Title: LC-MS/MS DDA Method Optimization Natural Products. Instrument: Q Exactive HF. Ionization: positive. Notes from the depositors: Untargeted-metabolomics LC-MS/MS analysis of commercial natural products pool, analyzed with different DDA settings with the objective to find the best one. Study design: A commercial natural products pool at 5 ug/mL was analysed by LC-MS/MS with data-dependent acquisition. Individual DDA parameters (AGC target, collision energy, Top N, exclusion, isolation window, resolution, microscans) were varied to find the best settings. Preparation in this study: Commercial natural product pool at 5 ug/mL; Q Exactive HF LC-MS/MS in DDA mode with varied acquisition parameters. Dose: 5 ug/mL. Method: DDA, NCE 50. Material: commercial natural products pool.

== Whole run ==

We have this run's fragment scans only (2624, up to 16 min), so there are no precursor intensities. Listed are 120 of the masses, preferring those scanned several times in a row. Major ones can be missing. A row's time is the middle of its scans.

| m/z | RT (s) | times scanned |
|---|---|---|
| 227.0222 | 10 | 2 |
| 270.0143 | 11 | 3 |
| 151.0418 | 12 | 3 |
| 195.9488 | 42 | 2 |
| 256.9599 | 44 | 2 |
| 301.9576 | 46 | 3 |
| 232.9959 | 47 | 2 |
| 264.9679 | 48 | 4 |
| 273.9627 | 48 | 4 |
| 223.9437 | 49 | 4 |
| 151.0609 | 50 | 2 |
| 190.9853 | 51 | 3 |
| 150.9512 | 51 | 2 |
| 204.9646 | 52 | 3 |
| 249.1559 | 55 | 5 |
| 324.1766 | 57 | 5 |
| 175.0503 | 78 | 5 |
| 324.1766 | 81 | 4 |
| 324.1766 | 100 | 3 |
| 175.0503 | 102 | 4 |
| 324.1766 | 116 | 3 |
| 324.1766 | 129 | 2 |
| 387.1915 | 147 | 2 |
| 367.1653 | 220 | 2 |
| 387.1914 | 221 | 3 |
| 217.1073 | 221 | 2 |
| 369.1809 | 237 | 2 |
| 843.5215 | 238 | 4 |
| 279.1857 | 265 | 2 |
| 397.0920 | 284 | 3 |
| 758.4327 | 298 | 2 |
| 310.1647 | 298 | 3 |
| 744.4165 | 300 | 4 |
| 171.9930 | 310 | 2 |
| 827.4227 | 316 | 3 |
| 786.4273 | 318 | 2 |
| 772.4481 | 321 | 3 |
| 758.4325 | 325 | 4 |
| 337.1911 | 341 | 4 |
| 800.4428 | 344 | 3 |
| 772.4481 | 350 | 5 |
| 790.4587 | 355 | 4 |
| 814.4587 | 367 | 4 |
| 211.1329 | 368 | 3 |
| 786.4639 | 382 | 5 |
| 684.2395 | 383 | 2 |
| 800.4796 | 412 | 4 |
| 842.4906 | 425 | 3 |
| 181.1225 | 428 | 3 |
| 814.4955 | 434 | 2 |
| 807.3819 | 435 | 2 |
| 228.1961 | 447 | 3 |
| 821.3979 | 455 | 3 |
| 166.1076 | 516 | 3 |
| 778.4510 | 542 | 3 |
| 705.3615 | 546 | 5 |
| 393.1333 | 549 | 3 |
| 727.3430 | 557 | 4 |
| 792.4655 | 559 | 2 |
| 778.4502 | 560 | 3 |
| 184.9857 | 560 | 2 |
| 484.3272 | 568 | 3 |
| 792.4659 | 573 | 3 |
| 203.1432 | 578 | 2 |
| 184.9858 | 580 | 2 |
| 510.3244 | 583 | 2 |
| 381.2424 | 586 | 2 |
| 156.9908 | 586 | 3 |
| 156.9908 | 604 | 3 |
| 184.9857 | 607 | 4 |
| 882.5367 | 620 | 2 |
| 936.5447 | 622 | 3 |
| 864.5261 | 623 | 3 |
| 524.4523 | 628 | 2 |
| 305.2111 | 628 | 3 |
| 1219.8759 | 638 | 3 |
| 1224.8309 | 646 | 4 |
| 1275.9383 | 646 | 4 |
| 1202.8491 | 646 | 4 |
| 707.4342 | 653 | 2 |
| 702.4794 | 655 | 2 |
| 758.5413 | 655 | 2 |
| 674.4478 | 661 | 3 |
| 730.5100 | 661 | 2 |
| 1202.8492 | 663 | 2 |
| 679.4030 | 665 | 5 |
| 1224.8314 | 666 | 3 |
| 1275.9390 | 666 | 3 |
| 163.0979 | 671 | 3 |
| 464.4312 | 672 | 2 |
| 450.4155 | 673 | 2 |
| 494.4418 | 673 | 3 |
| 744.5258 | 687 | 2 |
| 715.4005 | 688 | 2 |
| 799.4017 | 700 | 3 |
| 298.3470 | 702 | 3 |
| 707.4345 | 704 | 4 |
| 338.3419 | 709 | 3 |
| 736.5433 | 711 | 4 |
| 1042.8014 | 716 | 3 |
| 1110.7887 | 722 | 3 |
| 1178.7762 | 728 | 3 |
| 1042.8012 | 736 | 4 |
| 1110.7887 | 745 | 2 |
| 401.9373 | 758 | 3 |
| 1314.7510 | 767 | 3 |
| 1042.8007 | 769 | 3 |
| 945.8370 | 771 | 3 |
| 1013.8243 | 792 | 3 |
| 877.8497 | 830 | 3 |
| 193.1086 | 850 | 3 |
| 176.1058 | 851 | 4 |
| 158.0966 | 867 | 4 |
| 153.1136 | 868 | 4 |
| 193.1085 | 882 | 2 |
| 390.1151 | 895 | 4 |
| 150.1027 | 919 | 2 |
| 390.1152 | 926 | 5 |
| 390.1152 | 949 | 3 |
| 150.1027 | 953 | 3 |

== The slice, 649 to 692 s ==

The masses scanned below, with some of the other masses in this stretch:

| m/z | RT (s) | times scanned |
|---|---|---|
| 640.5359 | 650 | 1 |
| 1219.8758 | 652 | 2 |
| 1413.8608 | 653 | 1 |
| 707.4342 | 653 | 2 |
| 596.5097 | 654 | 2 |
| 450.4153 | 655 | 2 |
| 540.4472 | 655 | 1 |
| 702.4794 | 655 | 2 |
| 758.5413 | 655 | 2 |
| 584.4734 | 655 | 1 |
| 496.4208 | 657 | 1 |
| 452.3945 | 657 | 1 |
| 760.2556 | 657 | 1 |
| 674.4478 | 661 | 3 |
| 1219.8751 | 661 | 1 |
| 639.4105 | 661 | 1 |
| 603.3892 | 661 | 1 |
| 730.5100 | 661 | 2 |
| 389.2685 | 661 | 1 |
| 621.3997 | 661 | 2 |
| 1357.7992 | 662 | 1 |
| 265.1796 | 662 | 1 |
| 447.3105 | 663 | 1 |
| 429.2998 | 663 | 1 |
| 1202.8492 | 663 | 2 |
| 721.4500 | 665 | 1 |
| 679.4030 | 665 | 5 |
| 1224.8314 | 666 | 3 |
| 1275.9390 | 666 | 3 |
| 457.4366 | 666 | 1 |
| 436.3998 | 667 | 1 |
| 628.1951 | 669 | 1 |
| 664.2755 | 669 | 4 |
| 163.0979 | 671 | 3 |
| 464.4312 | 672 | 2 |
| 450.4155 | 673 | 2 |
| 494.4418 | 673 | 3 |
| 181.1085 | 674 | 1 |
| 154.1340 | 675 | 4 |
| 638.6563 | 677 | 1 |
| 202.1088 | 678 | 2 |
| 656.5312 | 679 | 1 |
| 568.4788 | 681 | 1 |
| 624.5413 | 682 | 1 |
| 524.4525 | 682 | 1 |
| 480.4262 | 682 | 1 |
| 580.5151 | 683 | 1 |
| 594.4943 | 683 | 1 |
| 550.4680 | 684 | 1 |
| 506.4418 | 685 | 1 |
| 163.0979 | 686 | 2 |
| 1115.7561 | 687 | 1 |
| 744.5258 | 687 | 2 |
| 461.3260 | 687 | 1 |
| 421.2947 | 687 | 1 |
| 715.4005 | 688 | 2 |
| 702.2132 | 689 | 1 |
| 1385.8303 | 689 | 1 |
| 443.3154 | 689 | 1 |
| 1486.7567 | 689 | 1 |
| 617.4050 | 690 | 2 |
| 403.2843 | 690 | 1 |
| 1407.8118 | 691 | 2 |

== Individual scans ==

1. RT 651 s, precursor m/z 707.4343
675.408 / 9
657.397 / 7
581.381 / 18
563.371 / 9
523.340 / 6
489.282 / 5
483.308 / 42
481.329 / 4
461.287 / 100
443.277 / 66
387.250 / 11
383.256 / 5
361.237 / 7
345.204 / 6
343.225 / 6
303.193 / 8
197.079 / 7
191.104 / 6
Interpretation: Ion C37H64NaO11+, likely [M+Na]+ of C37H64O11; structure open. Class: Fatty Acyls.
Structure candidates for C37H64O11 [M+Na]+, most likely first: CCC1(C2OC(C3OC(CO)(OC)C(C)CC3C)CC2C)CCC(C2(C)CCC3(CC(O)C(C)C(C(C)C(OC)C(C)C(=O)O)O3)O2)O1, p=8%; CCC1(C2OC(C3OC(O)(CO)C(C)CC3C)CC2C)CCC(C2(C)CCC3(CC(O)C(C)C(C(C)C(OC)C(C)C(=O)OC)O3)O2)O1, p=7%; something else, p=85%
Peaks: 191.104 C10H16NaO2+; 197.079 C8H14NaO4+; 303.193 C17H28NaO3+; 343.225 C20H32NaO3+; 345.204 C19H30NaO4+; 383.256 C23H36NaO3+; 387.250 C22H36NaO4+; 443.277 C25H40NaO5+; 461.287 C25H42NaO6+; 483.308 C28H44NaO5+; 489.282 C26H42NaO7+; 675.408 C36H60NaO10+ (CH4O lost)

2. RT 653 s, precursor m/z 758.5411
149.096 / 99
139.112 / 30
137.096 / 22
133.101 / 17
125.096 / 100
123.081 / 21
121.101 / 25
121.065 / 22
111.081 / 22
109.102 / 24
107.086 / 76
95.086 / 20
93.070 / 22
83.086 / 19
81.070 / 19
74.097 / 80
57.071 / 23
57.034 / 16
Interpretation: Ion formula probably C41H76NO11+.
Peaks: 57.034 C3H5O+; 57.071 C4H9+; 81.070 C6H9+; 83.086 C6H11+; 93.070 C7H9+; 95.086 C7H11+; 107.086 C8H11+; 109.102 C8H13+; 111.081 C7H11O+; 121.065 C8H9O+; 121.101 C9H13+; 123.081 C8H11O+; 125.096 C8H13O+; 133.101 C10H13+; 137.096 C9H13O+; 139.112 C9H15O+; 149.096 C10H13O+

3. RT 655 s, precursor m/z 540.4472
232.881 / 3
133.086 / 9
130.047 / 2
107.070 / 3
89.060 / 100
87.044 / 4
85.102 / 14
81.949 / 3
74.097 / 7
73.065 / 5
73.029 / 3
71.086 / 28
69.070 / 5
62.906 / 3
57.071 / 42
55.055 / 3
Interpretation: Ion C28H62NO8+, likely [M+NH4]+ of C28H58O8; structure open. Class: Organooxygen compounds.
Structure candidates for C28H58O8 [M+NH4]+, most likely first: CCCCCCCCCCCCCCOCCOCCOCCOCCOCCOCCOCCO, p=48%; something else, p=52%
Peaks: 57.071 C4H9+; 69.070 C5H9+; 71.086 C5H11+; 73.065 C4H9O+; 85.102 C6H13+; 87.044 C4H7O2+

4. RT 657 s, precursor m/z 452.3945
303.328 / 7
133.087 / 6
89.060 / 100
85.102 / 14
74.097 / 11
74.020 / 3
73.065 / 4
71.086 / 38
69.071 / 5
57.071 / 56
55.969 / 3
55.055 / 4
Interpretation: Ion C24H54NO6+, likely [M+NH4]+ of C24H50O6; structure open. Class: Organooxygen compounds.
Structure candidates for C24H50O6 [M+NH4]+, most likely first: CCCCCCCCCCCCCCOCCOCCOCCOCCOCCO, p=46%; something else, p=54%
Peaks: 55.055 C4H7+; 57.071 C4H9+; 69.071 C5H9+; 71.086 C5H11+; 85.102 C6H13+

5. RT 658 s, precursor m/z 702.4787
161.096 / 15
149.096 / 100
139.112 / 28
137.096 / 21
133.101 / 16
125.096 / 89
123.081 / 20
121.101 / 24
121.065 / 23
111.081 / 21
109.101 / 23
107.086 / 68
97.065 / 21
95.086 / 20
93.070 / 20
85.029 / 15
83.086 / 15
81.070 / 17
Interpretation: Appears at about the same time as scan 1, and the two masses fit one molecule, C37H64O11, as [M+Na]+ there and [M+NH4]+ here. That would make the ion C37H68NO11+.
Structure candidates for C37H64O11 [M+NH4]+, most likely first: CCC1(C2OC(C3OC(O)(CO)C(C)CC3C)CC2C)CCC(C2(C)CCC3(CC(O)C(C)C(C(C)C(OC)C(C)C(=O)OC)O3)O2)O1, p=8%; CCC1(C2OC(C3OC(CO)(OC)C(C)CC3C)CC2C)CCC(C2(C)CCC3(CC(O)C(C)C(C(C)C(OC)C(C)C(=O)O)O3)O2)O1, p=5%; CCC1(C2CCC(CC)(C3OC(C4OC(O)(CO)C(C)CC4C)CC3C)O2)CCC2(CC(O)C(C)C(C(C)C(OC)C(C)C(=O)O)O2)O1, p=5%; Kijimicin, CCC(O)C1(C)CC(C)C(O)(C2CC(C)C(C3(C)CCC(C4CCC5(O4)OC(C(C)C(OC)C(C)C(=O)O)C(C)C(OC)C5C)O3)O2)O1, p=4%; something else, p=78%
Peaks: 81.070 C6H9+; 83.086 C6H11+; 85.029 C4H5O2+; 93.070 C7H9+; 95.086 C7H11+; 97.065 C6H9O+; 107.086 C8H11+; 109.101 C8H13+; 111.081 C7H11O+; 121.065 C8H9O+; 121.101 C9H13+; 123.081 C8H11O+; 125.096 C8H13O+; 133.101 C10H13+; 137.096 C9H13O+; 139.112 C9H15O+; 149.096 C10H13O+; 161.096 C11H13O+

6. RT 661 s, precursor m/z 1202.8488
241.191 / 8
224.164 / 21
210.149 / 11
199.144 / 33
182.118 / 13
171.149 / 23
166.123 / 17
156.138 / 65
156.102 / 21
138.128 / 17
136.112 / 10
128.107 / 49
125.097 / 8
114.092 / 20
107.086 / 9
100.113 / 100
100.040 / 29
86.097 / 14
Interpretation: Ion formula C62H112N11O12+; adduct and structure open. Class: Peptidomimetics.
Peaks: 86.097 C5H12N+; 100.040 C4H6NO2+; 100.113 C6H14N+; 107.086 C8H11+; 114.092 C6H12NO+; 125.097 C8H13O+; 128.107 C7H14NO+; 136.112 C9H14N+; 138.128 C9H16N+; 156.102 C8H14NO2+; 156.138 C9H18NO+; 166.123 C10H16NO+; 171.149 C9H19N2O+; 182.118 C10H16NO2+; 199.144 C10H19N2O2+; 210.149 C12H20NO2+; 224.164 C13H22NO2+; 241.191 C13H25N2O2+

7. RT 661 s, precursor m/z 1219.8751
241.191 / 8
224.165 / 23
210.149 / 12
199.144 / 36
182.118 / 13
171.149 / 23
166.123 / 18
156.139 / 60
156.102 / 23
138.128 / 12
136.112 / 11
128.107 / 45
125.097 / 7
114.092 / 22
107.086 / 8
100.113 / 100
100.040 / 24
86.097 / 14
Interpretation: Ion C62H115N12O12+, likely [M+NH4]+ of C62H111N11O12; structure open. Class: Peptidomimetics.
Structure candidates for C62H111N11O12 [M+NH4]+, most likely first: CC=CCC(C)C(O)C1C(=O)NC(CC)C(=O)N(C)CC(=O)N(C)C(CC(C)C)C(=O)NC(C(C)C)C(=O)N(C)C(CC(C)C)C(=O)NC(C)C(=O)N(C)CC(=O)N(C)C(CC(C)C)C(=O)N(C)C(CC(C)C)C(=O)N(C)C(C(C)C)C(=O)N1C, p=7%; CC=CCC(C)C(O)C1C(=O)NC(CC)C(=O)N(C)CC(=O)N(C)C(CC(C)C)C(=O)NC(C(C)C)C(=O)N(C)C(CC(C)C)C(=O)NC(C)C(=O)NC(C)C(=O)N(C)C(C(C)CC)C(=O)N(C)C(CC(C)C)C(=O)N(C)C(C(C)C)C(=O)N1C, p=6%; CC=CCC(C)C(O)C1C(=O)NC(CC)C(=O)N(C)CC(=O)N(C)C(C(C)CC)C(=O)NC(C(C)C)C(=O)N(C)C(CC(C)C)C(=O)NC(C)C(=O)NC(C)C(=O)N(C)C(CC(C)C)C(=O)N(C)C(CC(C)C)C(=O)N(C)C(C(C)C)C(=O)N1C, p=5%; CC=CCC(C)C(O)C1C(=O)NC(CC)C(=O)N(C)CC(=O)N(C)C(C(C)C)C(=O)NC(CC(C)C)C(=O)N(C)C(CC(C)C)C(=O)NC(C)C(=O)NC(C)C(=O)N(C)C(CC(C)C)C(=O)N(C)C(CC(C)C)C(=O)N(C)C(C(C)C)C(=O)N1C, p=4%; something else, p=78%
Peaks: 86.097 C5H12N+; 100.040 C4H6NO2+; 100.113 C6H14N+; 107.086 C8H11+; 114.092 C6H12NO+; 125.097 C8H13O+; 128.107 C7H14NO+; 136.112 C9H14N+; 138.128 C9H16N+; 156.102 C8H14NO2+; 156.139 C9H18NO+; 166.123 C10H16NO+; 171.149 C9H19N2O+; 182.118 C10H16NO2+; 199.144 C10H19N2O2+; 210.149 C12H20NO2+; 224.165 C13H22NO2+; 241.191 C13H25N2O2+

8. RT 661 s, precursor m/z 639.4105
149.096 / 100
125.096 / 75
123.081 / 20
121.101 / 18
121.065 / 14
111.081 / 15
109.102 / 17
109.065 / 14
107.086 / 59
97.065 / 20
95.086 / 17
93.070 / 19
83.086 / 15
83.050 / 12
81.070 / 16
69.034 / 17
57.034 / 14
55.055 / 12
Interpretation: Ion formula C35H59O10+; adduct and structure open. Class: Fatty Acyls.
Peaks: 55.055 C4H7+; 57.034 C3H5O+; 69.034 C4H5O+; 81.070 C6H9+; 83.050 C5H7O+; 83.086 C6H11+; 93.070 C7H9+; 95.086 C7H11+; 97.065 C6H9O+; 107.086 C8H11+; 109.065 C7H9O+; 109.102 C8H13+; 111.081 C7H11O+; 121.065 C8H9O+; 121.101 C9H13+; 123.081 C8H11O+; 125.096 C8H13O+; 149.096 C10H13O+

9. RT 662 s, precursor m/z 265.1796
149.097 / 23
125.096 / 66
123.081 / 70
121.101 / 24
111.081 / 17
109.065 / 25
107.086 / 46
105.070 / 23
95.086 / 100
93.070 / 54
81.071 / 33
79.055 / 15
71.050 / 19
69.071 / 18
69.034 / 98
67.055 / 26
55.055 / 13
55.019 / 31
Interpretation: Ion formula C16H25O3+; adduct and structure open.
Peaks: 55.019 C3H3O+; 55.055 C4H7+; 67.055 C5H7+ (C11H18O3 lost); 69.034 C4H5O+ (C12H20O2 lost); 69.071 C5H9+ (C11H16O3 lost); 71.050 C4H7O+ (C12H18O2 lost); 79.055 C6H7+ (C10H18O3 lost); 81.071 C6H9+ (C10H16O3 lost); 93.070 C7H9+ (C9H16O3 lost); 95.086 C7H11+ (C9H14O3 lost); 105.070 C8H9+ (C8H16O3 lost); 107.086 C8H11+ (C8H14O3 lost); 109.065 C7H9O+ (C9H16O2 lost); 111.081 C7H11O+ (C9H14O2 lost); 121.101 C9H13+ (C7H12O3 lost); 123.081 C8H11O+ (C8H14O2 lost); 125.096 C8H13O+ (C8H12O2 lost); 149.097 C10H13O+ (C6H12O2 lost)

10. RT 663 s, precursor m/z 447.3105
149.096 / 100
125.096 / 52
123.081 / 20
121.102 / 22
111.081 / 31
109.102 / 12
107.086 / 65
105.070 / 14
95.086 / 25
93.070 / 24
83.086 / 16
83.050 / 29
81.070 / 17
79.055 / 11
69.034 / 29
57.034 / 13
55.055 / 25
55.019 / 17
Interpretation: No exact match. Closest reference: Cucurbitacin IIb, CC(C)(O)CCC(=O)C(C)(O)C1C(O)CC2(C)C3CC=C4C(CC(O)C(O)C4(C)C)C3(C)C(=O)CC12C ([M+H-H2O]+ 503.3367), shifted by -56.0262 (-C3H4O). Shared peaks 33, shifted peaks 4. That gives C27H43O5+. Treat the relationship as a lead only.
Peaks: 55.019 C3H3O+; 55.055 C4H7+; 69.034 C4H5O+; 79.055 C6H7+; 81.070 C6H9+; 83.050 C5H7O+; 83.086 C6H11+; 93.070 C7H9+; 95.086 C7H11+; 105.070 C8H9+; 107.086 C8H11+; 109.102 C8H13+; 121.102 C9H13+; 123.081 C8H11O+; 125.096 C8H13O+; 149.096 C10H13O+

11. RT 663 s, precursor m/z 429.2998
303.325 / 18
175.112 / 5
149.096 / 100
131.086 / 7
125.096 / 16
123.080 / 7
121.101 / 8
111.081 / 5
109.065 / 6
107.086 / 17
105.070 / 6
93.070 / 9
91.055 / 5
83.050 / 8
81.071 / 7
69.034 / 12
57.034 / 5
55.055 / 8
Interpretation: Ion formula C27H41O4+; adduct and structure open.
Peaks: 55.055 C4H7+; 57.034 C3H5O+; 69.034 C4H5O+; 81.071 C6H9+; 83.050 C5H7O+; 91.055 C7H7+; 93.070 C7H9+; 105.070 C8H9+; 107.086 C8H11+; 109.065 C7H9O+; 111.081 C7H11O+; 121.101 C9H13+; 123.080 C8H11O+; 125.096 C8H13O+; 131.086 C10H11+; 149.096 C10H13O+; 175.112 C12H15O+

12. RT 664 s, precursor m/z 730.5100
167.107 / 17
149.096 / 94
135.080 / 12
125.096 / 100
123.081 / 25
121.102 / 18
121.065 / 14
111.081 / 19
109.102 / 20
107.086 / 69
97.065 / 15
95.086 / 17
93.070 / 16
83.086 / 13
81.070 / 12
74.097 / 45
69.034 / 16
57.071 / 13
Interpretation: Ion formula C39H72NO11+; adduct and structure open.
Peaks: 57.071 C4H9+; 69.034 C4H5O+; 81.070 C6H9+; 83.086 C6H11+; 93.070 C7H9+; 95.086 C7H11+; 97.065 C6H9O+; 107.086 C8H11+; 109.102 C8H13+; 111.081 C7H11O+; 121.065 C8H9O+; 121.102 C9H13+; 123.081 C8H11O+; 125.096 C8H13O+; 135.080 C9H11O+; 149.096 C10H13O+; 167.107 C10H15O2+

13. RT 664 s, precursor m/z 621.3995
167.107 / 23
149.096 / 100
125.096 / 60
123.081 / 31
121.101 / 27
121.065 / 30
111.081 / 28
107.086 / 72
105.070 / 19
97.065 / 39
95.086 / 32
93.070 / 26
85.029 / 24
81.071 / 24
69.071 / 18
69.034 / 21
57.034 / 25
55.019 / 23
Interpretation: Ion formula C35H57O9+; adduct and structure open.
Peaks: 55.019 C3H3O+; 57.034 C3H5O+; 69.034 C4H5O+; 69.071 C5H9+; 81.071 C6H9+; 85.029 C4H5O2+; 93.070 C7H9+; 95.086 C7H11+; 97.065 C6H9O+; 105.070 C8H9+; 107.086 C8H11+; 111.081 C7H11O+; 121.065 C8H9O+; 121.101 C9H13+; 123.081 C8H11O+; 125.096 C8H13O+; 149.096 C10H13O+; 167.107 C10H15O2+

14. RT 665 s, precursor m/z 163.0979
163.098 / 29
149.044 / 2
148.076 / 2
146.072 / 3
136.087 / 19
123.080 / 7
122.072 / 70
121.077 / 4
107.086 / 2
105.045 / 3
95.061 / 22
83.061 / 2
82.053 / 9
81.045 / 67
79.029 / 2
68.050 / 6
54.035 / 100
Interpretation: Ion formula C8H11N4+; adduct and structure open.
Peaks: 54.035 C3H4N+ (C5H7N3 lost); 68.050 C4H6N+ (C4H5N3 lost); 81.045 C4H5N2+ (C4H6N2 lost); 95.061 C5H7N2+ (C3H4N2 lost); 122.072 C6H8N3+ (C2H3N lost); 136.087 C7H10N3+ (HCN lost); 163.098 C8H11N4+ precursor

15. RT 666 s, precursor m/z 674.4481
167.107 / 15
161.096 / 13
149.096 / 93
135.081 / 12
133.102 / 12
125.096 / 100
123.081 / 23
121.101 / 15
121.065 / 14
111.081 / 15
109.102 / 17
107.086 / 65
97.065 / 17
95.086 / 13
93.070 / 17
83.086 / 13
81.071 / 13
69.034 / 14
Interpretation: [M+NH4]+ of C35H60O11; a weak lead is Monensin B, COC(C(C)C(=O)O)C(C)C1OC2(CCC(C)(C3CCC(C)(C4OC(C5OC(O)(CO)C(C)CC5C)CC4C)O3)O2)CC(O)C1C or something close to it. Class: Fatty Acyls.
Structure candidates for C35H60O11 [M+NH4]+, most likely first: Monensin B, COC(C(C)C(=O)O)C(C)C1OC2(CCC(C)(C3CCC(C)(C4OC(C5OC(O)(CO)C(C)CC5C)CC4C)O3)O2)CC(O)C1C, p=15%; something else, p=85%
Peaks: 69.034 C4H5O+; 81.071 C6H9+; 83.086 C6H11+; 93.070 C7H9+; 95.086 C7H11+; 97.065 C6H9O+; 107.086 C8H11+; 109.102 C8H13+; 111.081 C7H11O+; 121.065 C8H9O+; 121.101 C9H13+; 123.081 C8H11O+; 125.096 C8H13O+; 133.102 C10H13+; 135.081 C9H11O+; 149.096 C10H13O+; 161.096 C11H13O+; 167.107 C10H15O2+

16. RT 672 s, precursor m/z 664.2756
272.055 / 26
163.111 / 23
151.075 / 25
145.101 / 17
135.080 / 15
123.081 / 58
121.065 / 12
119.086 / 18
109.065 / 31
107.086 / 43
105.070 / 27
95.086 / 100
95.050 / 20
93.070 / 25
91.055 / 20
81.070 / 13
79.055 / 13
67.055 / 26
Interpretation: Ion formula C36H42NO11+; adduct and structure open.
Peaks: 67.055 C5H7+; 79.055 C6H7+; 81.070 C6H9+; 91.055 C7H7+; 93.070 C7H9+; 95.050 C6H7O+; 95.086 C7H11+; 105.070 C8H9+; 107.086 C8H11+; 109.065 C7H9O+; 119.086 C9H11+; 121.065 C8H9O+; 123.081 C8H11O+; 135.080 C9H11O+; 145.101 C11H13+; 151.075 C9H11O2+; 163.111 C11H15O+

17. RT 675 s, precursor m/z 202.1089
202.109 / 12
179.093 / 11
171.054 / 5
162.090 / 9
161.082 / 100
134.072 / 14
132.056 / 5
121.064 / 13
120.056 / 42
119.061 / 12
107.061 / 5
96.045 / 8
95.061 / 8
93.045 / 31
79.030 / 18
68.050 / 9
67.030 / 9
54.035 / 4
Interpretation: Ion formula C10H12N5+; adduct and structure open.
Peaks: 54.035 C3H4N+ (C7H8N4 lost); 67.030 C3H3N2+ (C7H9N3 lost); 68.050 C4H6N+ (C6H6N4 lost); 79.030 C4H3N2+ (C6H9N3 lost); 93.045 C5H5N2+ (C5H7N3 lost); 95.061 C5H7N2+ (C5H5N3 lost); 107.061 C6H7N2+ (C4H5N3 lost); 119.061 C7H7N2+ (C3H5N3 lost); 120.056 C6H6N3+ (C4H6N2 lost); 121.064 C6H7N3+•; 132.056 C7H6N3+ (C3H6N2 lost); 134.072 C7H8N3+ (C3H4N2 lost); 161.082 C8H9N4+ (C2H3N lost); 202.109 C10H12N5+ precursor

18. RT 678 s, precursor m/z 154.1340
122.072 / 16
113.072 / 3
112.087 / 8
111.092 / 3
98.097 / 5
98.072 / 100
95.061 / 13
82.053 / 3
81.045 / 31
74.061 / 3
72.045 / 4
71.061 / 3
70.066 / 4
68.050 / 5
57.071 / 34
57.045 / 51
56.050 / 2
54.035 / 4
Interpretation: Ion C8H16N3+, likely [M+H]+ of C8H15N3; structure open.
Peaks: 54.035 C3H4N+ (C5H12N2 lost); 57.045 C2H5N2+ (C6H11N lost); 57.071 C4H9+ (C4H7N3 lost); 68.050 C4H6N+ (C4H10N2 lost); 81.045 C4H5N2+ (C4H11N lost); 95.061 C5H7N2+ (C3H9N lost); 98.072 C4H8N3+ (C4H8 lost); 98.097 C6H12N+ (C2H4N2 lost); 112.087 C5H10N3+ (C3H6 lost)

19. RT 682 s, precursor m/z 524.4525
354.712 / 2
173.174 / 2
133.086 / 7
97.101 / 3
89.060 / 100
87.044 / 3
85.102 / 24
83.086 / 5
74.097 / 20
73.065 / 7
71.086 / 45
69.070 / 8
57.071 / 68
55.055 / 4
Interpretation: Ion formula C28H62NO7+; adduct and structure open. Class: Organooxygen compounds.
Peaks: 55.055 C4H7+; 57.071 C4H9+; 69.070 C5H9+; 71.086 C5H11+; 73.065 C4H9O+; 83.086 C6H11+; 85.102 C6H13+

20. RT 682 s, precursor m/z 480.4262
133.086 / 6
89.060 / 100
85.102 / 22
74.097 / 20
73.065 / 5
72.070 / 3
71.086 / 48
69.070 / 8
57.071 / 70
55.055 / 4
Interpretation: Ion formula C26H58NO6+; adduct and structure open. Class: Organooxygen compounds.
Peaks: 55.055 C4H7+; 57.071 C4H9+; 69.070 C5H9+; 71.086 C5H11+; 73.065 C4H9O+; 85.102 C6H13+

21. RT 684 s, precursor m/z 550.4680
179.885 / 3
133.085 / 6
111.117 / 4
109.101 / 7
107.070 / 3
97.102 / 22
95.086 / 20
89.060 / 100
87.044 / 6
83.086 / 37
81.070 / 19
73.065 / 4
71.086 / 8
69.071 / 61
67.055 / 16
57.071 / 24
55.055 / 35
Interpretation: Ion formula C30H64NO7+; adduct and structure open. Class: Organooxygen compounds.
Peaks: 55.055 C4H7+; 57.071 C4H9+; 67.055 C5H7+; 69.071 C5H9+; 71.086 C5H11+; 81.070 C6H9+; 83.086 C6H11+; 87.044 C4H7O2+; 95.086 C7H11+; 97.102 C7H13+; 109.101 C8H13+; 111.117 C8H15+

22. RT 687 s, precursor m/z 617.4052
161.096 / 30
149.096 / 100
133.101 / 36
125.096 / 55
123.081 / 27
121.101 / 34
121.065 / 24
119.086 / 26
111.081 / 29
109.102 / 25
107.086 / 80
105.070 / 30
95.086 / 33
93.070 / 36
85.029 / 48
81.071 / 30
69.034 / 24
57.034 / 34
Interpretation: Ion formula probably C36H57O8+.
Peaks: 57.034 C3H5O+; 69.034 C4H5O+; 81.071 C6H9+; 85.029 C4H5O2+; 93.070 C7H9+; 95.086 C7H11+; 105.070 C8H9+; 107.086 C8H11+; 109.102 C8H13+; 111.081 C7H11O+; 119.086 C9H11+; 121.065 C8H9O+; 121.101 C9H13+; 123.081 C8H11O+; 125.096 C8H13O+; 133.101 C10H13+; 149.096 C10H13O+; 161.096 C11H13O+

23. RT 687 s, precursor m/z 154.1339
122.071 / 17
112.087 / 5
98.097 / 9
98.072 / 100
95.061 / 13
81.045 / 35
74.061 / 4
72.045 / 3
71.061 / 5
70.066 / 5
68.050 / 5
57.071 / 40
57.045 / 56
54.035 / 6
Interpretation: Ion C8H16N3+, likely [M+H]+ of C8H15N3; structure open.
Peaks: 54.035 C3H4N+ (C5H12N2 lost); 57.045 C2H5N2+ (C6H11N lost); 57.071 C4H9+ (C4H7N3 lost); 68.050 C4H6N+ (C4H10N2 lost); 70.066 C4H8N+ (C4H8N2 lost); 71.061 C3H7N2+ (C5H9N lost); 81.045 C4H5N2+ (C4H11N lost); 95.061 C5H7N2+ (C3H9N lost); 98.072 C4H8N3+ (C4H8 lost); 98.097 C6H12N+ (C2H4N2 lost); 112.087 C5H10N3+ (C3H6 lost)

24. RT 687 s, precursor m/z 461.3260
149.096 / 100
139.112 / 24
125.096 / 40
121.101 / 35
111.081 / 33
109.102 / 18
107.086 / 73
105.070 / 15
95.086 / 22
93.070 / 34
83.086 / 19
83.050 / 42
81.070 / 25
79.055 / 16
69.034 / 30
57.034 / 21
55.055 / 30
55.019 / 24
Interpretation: Ion formula probably C28H45O5+.
Peaks: 55.019 C3H3O+; 55.055 C4H7+; 57.034 C3H5O+; 69.034 C4H5O+; 79.055 C6H7+; 81.070 C6H9+; 83.050 C5H7O+; 83.086 C6H11+; 93.070 C7H9+; 95.086 C7H11+; 105.070 C8H9+; 107.086 C8H11+; 109.102 C8H13+; 111.081 C7H11O+; 121.101 C9H13+; 125.096 C8H13O+; 139.112 C9H15O+; 149.096 C10H13O+

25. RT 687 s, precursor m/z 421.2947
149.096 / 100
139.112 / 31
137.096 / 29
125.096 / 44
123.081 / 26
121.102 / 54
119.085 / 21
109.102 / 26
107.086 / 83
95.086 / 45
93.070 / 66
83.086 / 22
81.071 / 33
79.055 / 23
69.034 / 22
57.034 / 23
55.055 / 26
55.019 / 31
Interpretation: Ion formula probably C25H41O5+.
Peaks: 55.019 C3H3O+; 55.055 C4H7+; 57.034 C3H5O+; 69.034 C4H5O+; 79.055 C6H7+; 81.071 C6H9+; 83.086 C6H11+; 93.070 C7H9+; 95.086 C7H11+; 107.086 C8H11+; 109.102 C8H13+; 119.085 C9H11+; 121.102 C9H13+; 123.081 C8H11O+; 125.096 C8H13O+; 137.096 C9H13O+; 139.112 C9H15O+; 149.096 C10H13O+

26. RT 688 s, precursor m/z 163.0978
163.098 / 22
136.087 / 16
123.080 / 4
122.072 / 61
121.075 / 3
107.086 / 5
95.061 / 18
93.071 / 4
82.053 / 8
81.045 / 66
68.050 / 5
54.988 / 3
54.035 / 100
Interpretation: Ion formula C8H11N4+; adduct and structure open.
Peaks: 54.035 C3H4N+ (C5H7N3 lost); 68.050 C4H6N+ (C4H5N3 lost); 81.045 C4H5N2+ (C4H6N2 lost); 95.061 C5H7N2+ (C3H4N2 lost); 122.072 C6H8N3+ (C2H3N lost); 136.087 C7H10N3+ (HCN lost); 163.098 C8H11N4+ precursor

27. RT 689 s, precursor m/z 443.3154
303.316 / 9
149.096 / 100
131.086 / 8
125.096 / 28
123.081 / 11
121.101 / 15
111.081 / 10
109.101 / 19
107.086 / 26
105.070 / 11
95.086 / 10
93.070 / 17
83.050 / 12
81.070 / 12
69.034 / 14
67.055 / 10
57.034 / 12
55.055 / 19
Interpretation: Ion formula C28H43O4+; adduct and structure open.
Peaks: 55.055 C4H7+; 57.034 C3H5O+; 67.055 C5H7+; 69.034 C4H5O+; 81.070 C6H9+; 83.050 C5H7O+; 93.070 C7H9+; 95.086 C7H11+; 105.070 C8H9+; 107.086 C8H11+; 109.101 C8H13+; 111.081 C7H11O+; 121.101 C9H13+; 123.081 C8H11O+; 125.096 C8H13O+; 131.086 C10H11+; 149.096 C10H13O+

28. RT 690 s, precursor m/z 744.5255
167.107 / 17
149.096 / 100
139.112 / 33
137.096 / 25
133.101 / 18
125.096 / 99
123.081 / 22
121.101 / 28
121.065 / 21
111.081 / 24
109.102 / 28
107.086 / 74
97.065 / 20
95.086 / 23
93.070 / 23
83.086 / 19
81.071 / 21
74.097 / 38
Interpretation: Ion formula C40H74NO11+; adduct and structure open.
Peaks: 81.071 C6H9+; 83.086 C6H11+; 93.070 C7H9+; 95.086 C7H11+; 97.065 C6H9O+; 107.086 C8H11+; 109.102 C8H13+; 111.081 C7H11O+; 121.065 C8H9O+; 121.101 C9H13+; 123.081 C8H11O+; 125.096 C8H13O+; 133.101 C10H13+; 137.096 C9H13O+; 139.112 C9H15O+; 149.096 C10H13O+; 167.107 C10H15O2+

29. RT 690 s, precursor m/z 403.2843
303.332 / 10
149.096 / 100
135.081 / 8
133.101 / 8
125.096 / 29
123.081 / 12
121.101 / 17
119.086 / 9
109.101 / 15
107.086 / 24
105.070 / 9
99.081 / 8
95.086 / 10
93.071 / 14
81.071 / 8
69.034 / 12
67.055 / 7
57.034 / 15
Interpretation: Ion formula C25H39O4+; adduct and structure open.
Peaks: 57.034 C3H5O+; 67.055 C5H7+; 69.034 C4H5O+; 81.071 C6H9+; 93.071 C7H9+; 95.086 C7H11+; 99.081 C6H11O+; 105.070 C8H9+; 107.086 C8H11+; 109.101 C8H13+; 119.086 C9H11+; 121.101 C9H13+; 123.081 C8H11O+; 125.096 C8H13O+; 133.101 C10H13+; 135.081 C9H11O+; 149.096 C10H13O+

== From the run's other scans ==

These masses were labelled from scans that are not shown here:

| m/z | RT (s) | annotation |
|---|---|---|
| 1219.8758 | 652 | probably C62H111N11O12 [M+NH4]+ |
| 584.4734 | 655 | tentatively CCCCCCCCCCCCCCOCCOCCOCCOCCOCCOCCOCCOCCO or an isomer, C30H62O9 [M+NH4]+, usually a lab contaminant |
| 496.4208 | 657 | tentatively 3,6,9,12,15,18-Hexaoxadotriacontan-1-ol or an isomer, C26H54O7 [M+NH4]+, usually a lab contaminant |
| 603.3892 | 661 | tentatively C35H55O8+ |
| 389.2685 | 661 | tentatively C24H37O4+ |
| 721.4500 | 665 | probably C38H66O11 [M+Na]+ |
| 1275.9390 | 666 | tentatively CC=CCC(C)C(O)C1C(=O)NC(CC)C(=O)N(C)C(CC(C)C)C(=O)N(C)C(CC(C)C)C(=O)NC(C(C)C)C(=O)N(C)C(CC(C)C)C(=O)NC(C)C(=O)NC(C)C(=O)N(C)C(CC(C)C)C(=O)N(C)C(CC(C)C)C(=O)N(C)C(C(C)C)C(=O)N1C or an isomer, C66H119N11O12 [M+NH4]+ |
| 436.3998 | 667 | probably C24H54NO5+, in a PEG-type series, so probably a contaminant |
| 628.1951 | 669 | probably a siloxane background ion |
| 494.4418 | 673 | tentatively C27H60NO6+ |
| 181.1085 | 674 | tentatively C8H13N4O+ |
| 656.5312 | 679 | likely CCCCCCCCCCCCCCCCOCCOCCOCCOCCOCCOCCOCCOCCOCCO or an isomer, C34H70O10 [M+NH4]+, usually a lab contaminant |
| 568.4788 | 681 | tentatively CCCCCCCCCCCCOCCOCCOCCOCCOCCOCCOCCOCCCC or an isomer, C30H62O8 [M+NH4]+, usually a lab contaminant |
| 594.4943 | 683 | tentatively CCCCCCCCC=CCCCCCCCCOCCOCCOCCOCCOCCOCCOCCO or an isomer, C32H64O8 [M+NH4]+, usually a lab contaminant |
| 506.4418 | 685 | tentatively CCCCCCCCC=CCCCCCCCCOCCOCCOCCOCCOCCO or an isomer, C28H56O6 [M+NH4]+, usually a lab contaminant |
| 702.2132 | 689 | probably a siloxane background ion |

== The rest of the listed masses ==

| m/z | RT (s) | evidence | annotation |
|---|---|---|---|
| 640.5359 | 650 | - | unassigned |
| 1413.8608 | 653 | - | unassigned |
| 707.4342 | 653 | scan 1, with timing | probably [M+Na]+ of the molecule that gives 702.4794 (C37H64O11) |
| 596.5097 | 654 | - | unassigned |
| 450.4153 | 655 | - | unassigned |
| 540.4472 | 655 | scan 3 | probably C28H58O8 [M+NH4]+ |
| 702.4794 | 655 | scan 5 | probably C37H64O11 [M+NH4]+ |
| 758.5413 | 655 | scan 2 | tentatively C41H76NO11+ |
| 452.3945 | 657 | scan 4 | probably C24H50O6 [M+NH4]+ |
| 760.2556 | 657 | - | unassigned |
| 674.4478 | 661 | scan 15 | tentatively Monensin B or an isomer, C35H60O11 [M+NH4]+ |
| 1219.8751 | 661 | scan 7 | probably C62H111N11O12 [M+NH4]+ |
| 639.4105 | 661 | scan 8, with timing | probably [M+H-H2O]+ of the molecule that gives 674.4478 (tentatively Monensin B or an isomer) |
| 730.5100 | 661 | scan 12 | C39H72NO11+ |
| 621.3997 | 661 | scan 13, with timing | probably [M+H-2H2O]+ of the molecule that gives 674.4478 (tentatively Monensin B or an isomer) |
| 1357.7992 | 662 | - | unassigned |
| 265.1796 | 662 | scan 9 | C16H25O3+ |
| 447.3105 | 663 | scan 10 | C27H43O5+ |
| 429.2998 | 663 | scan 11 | C27H41O4+ |
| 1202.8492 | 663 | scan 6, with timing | probably [M+H]+ of the molecule that gives 1219.8751 (C62H111N11O12) |
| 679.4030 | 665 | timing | probably [M+Na]+ of the molecule that gives 674.4478 (tentatively Monensin B or an isomer) |
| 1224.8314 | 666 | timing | probably [M+Na]+ of the molecule that gives 1219.8751 (C62H111N11O12) |
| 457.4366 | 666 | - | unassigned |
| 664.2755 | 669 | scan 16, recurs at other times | C36H42NO11+ (perhaps background, or a peak's tail) |
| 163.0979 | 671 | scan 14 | C8H11N4+ |
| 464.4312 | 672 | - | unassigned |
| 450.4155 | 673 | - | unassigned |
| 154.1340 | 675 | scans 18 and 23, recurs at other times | probably C8H15N3 [M+H]+ (perhaps background, or a peak's tail) |
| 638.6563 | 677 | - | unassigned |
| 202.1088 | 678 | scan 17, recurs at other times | C10H12N5+ (perhaps background, or a peak's tail) |
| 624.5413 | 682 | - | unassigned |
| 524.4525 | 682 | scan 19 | C28H62NO7+, in a PEG-type series, so probably a contaminant |
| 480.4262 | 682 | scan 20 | C26H58NO6+, in a PEG-type series, so probably a contaminant |
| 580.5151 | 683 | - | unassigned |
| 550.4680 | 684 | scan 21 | C30H64NO7+ |
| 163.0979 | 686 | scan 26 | C8H11N4+ |
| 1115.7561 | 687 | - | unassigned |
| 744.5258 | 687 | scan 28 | C40H74NO11+ |
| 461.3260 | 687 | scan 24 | tentatively C28H45O5+ |
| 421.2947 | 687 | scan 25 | tentatively C25H41O5+ |
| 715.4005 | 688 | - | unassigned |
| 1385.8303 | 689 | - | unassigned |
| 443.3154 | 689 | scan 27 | C28H43O4+ |
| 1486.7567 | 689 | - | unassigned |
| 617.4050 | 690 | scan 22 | tentatively C36H57O8+ |
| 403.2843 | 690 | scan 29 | C25H39O4+ |
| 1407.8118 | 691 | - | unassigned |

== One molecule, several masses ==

- At 655 s, 2 masses probably come from one molecule, C37H64O11: 702.4794 [M+NH4]+ and 707.4342 [M+Na]+.
- At 661 s, 4 masses probably come from one molecule, tentatively Monensin B or an isomer (C35H60O11): 674.4478 [M+NH4]+, 679.4030 [M+Na]+, 639.4105 [M+H-H2O]+ and 621.3997 [M+H-2H2O]+.
- At 661 s, 3 masses probably come from one molecule, C62H111N11O12: 1219.8751 [M+NH4]+, 1202.8492 [M+H]+ and 1224.8314 [M+Na]+.